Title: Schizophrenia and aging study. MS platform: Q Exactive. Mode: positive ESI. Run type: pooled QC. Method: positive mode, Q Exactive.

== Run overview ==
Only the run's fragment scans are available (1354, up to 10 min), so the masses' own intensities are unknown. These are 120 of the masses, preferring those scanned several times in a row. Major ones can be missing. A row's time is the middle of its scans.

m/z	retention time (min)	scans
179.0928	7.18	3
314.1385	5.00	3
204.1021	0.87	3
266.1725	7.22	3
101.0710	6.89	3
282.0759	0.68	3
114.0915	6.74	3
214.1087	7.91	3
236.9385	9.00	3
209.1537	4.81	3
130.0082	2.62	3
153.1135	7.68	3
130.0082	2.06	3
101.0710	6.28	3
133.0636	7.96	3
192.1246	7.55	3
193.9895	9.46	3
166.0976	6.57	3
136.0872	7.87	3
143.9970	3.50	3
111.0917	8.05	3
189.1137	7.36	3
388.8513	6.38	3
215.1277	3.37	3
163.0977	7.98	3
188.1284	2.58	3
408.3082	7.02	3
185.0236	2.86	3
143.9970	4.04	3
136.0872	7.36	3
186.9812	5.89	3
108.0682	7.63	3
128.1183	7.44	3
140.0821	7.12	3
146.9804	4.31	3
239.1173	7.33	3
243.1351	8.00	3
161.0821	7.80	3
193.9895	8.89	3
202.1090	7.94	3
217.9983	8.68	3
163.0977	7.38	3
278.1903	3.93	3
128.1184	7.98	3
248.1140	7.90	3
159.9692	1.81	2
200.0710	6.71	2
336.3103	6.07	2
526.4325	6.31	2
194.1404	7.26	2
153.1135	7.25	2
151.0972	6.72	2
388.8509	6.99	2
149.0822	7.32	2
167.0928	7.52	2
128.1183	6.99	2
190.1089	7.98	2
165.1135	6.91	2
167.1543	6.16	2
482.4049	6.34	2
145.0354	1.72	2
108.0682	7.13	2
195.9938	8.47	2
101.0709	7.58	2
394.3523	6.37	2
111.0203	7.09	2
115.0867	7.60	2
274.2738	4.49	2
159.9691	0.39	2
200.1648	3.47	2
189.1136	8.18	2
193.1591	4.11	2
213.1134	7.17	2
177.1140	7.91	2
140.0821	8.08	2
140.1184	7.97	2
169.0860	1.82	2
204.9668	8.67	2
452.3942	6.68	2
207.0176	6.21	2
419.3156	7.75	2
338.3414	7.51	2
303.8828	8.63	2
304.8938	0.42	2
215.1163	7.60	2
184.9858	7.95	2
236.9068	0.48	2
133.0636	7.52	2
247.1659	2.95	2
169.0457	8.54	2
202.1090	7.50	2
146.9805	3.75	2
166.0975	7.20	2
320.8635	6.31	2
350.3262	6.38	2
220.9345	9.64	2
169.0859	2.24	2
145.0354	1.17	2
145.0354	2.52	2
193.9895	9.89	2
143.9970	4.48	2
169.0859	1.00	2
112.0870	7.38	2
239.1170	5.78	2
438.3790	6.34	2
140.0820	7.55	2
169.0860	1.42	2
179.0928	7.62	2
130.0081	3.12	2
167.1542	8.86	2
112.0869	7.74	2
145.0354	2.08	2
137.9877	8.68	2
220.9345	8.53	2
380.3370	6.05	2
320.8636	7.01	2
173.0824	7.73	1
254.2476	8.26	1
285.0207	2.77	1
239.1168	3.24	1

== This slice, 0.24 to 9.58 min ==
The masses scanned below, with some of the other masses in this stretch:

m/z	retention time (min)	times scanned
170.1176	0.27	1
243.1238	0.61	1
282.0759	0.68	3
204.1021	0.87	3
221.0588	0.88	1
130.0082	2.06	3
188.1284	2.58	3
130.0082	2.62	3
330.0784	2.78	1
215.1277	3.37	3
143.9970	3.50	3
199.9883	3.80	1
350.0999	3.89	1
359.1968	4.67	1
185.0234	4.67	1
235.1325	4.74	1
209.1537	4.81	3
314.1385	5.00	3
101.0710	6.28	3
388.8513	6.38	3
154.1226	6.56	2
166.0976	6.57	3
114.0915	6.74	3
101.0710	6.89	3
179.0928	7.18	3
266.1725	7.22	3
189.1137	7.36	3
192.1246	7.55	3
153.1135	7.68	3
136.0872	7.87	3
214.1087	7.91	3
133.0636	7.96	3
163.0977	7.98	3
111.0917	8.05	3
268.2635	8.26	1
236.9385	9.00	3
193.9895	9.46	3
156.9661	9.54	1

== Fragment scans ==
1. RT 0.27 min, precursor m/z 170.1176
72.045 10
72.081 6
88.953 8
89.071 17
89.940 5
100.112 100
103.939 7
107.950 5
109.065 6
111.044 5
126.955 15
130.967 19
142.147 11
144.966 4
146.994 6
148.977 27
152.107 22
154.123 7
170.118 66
Ion formula probably C9H16NO2+. Confidence 0.88.
Peak assignments:
72.045 C3H6NO+
72.081 C4H10N+
100.112 C6H14N+
109.065 C7H9O+
111.044 C6H7O2+
152.107 C9H14NO+
170.118 C9H16NO2+ (precursor)

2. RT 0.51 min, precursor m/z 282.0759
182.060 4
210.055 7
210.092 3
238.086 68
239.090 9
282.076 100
C16H12NO4+; most likely C16H11NO4 as [M+H]+. No structure assigned. Confidence 0.82.
Peak assignments:
182.060 C12H8NO+
210.055 C13H8NO2+
210.092 C14H12NO+
238.086 C15H12NO2+
282.076 C16H12NO4+ (precursor)

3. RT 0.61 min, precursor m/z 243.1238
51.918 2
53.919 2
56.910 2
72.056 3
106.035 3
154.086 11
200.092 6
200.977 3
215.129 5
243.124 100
Mass differences fit CO to 215.129. Small ions: 72.056 C2H6N3+.

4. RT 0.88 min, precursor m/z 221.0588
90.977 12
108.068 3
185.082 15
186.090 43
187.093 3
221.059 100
C10H10ClN4+; most likely C10H9ClN4 as [M+H]+. No structure assigned. Confidence 0.87.
Possible structures for C10H9ClN4 [M+H]+ (probability):
7% 4-N-(6-chloropyridazin-3-yl)benzene-1,4-diamine, Nc1ccc(Nc2ccc(Cl)nn2)cc1
6% Nc1ccc(Nc2nccc(Cl)n2)cc1 (in silico)
6% 4-N-(5-chloropyrimidin-2-yl)benzene-1,4-diamine, Nc1ccc(Nc2ncc(Cl)cn2)cc1
81% not listed
Peak assignments:
185.082 C10H9N4+
186.090 C10H10N4+•
221.059 C10H10ClN4+ (precursor)

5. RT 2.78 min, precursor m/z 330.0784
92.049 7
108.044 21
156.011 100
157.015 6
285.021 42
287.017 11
Mass differences fit C2H7N to 285.021. Small ions: 108.044 C6H6NO+, 92.049 C6H6N+.

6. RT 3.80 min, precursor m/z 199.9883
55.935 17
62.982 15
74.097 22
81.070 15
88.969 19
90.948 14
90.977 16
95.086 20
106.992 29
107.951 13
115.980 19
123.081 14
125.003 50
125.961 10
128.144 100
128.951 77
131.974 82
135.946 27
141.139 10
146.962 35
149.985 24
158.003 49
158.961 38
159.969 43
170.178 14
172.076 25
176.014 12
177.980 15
Reads as inorganic or metal-containing ion. Confidence 0.80.

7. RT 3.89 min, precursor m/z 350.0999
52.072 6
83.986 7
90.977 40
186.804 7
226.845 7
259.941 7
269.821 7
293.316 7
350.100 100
The ion is C18H17NNaO5+. This ion alone may not settle the call.

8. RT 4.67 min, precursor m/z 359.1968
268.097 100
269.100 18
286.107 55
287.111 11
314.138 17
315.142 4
Ion formula probably C20H27N2O4+. Much of the strong signal is not assigned to this ion.

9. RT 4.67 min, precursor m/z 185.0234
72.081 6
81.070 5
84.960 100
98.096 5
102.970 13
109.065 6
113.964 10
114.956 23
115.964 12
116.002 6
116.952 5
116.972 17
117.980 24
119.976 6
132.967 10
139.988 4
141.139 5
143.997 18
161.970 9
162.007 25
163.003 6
Reads as inorganic or metal-containing ion. Confidence 0.80.

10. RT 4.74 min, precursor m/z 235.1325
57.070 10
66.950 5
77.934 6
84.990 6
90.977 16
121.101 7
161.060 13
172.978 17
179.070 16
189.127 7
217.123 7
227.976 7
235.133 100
C14H19O3+; most likely C14H18O3 as [M+H]+. No structure assigned. Confidence 0.75.
Possible structures for C14H18O3 [M+H]+ (probability):
23% Stiripentol, CC(C)(C)C(O)C=Cc1ccc2c(c1)OCO2
3% CC(C)CC1=C(O)C2=C(CCCC2)C(=O)C1=O
74% not listed
Peak assignments:
57.070 C4H9+
121.101 C9H13+
161.060 C10H9O2+
179.070 C10H11O3+
189.127 C13H17O+
217.123 C14H17O2+
235.133 C14H19O3+ (precursor)

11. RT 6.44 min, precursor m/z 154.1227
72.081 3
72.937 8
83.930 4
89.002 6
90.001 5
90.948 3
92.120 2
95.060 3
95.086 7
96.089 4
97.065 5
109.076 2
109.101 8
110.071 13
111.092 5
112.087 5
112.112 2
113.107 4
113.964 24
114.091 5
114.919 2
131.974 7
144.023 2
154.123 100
Ion formula probably C9H16NO+.

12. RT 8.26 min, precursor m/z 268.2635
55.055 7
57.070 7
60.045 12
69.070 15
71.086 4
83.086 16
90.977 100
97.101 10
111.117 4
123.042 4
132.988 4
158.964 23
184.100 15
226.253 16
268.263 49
Ion formula probably C17H34NO+. Much of the strong signal is not assigned to this ion.

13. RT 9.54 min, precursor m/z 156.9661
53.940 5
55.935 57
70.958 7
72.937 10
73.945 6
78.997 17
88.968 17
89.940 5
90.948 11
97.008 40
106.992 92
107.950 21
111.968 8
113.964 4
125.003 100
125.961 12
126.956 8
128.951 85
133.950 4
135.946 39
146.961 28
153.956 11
Reads as inorganic or metal-containing ion. Confidence 0.80.

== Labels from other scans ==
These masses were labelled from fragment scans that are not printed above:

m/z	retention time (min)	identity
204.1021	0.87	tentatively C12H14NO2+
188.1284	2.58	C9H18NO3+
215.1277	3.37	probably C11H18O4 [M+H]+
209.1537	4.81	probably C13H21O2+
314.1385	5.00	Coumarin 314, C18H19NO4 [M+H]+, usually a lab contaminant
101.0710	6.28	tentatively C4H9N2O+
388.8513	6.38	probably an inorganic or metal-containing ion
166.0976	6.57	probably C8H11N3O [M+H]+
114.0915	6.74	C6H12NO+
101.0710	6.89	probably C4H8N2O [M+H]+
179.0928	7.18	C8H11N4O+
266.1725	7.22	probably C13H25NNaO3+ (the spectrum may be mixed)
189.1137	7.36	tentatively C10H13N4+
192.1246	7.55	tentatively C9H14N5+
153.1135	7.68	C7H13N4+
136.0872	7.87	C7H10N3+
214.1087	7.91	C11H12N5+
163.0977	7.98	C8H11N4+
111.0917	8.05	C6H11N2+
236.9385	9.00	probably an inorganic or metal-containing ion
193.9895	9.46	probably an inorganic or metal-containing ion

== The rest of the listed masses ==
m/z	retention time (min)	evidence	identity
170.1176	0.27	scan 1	tentatively C9H16NO2+
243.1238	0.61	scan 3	no label
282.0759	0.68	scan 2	probably C16H11NO4 [M+H]+
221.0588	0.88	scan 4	probably C10H9ClN4 [M+H]+
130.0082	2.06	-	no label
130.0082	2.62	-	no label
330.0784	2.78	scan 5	no label
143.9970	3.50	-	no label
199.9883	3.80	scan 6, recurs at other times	probably an inorganic or metal-containing ion (perhaps background, or a peak's tail)
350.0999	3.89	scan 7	probably C18H17NNaO5+
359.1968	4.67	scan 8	tentatively C20H27N2O4+ (the spectrum may be mixed)
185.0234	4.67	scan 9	probably an inorganic or metal-containing ion
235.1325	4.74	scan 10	probably C14H18O3 [M+H]+
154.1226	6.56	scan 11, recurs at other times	tentatively C9H16NO+ (perhaps background, or a peak's tail)
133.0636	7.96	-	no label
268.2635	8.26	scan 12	tentatively C17H34NO+ (the spectrum may be mixed)
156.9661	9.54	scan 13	probably an inorganic or metal-containing ion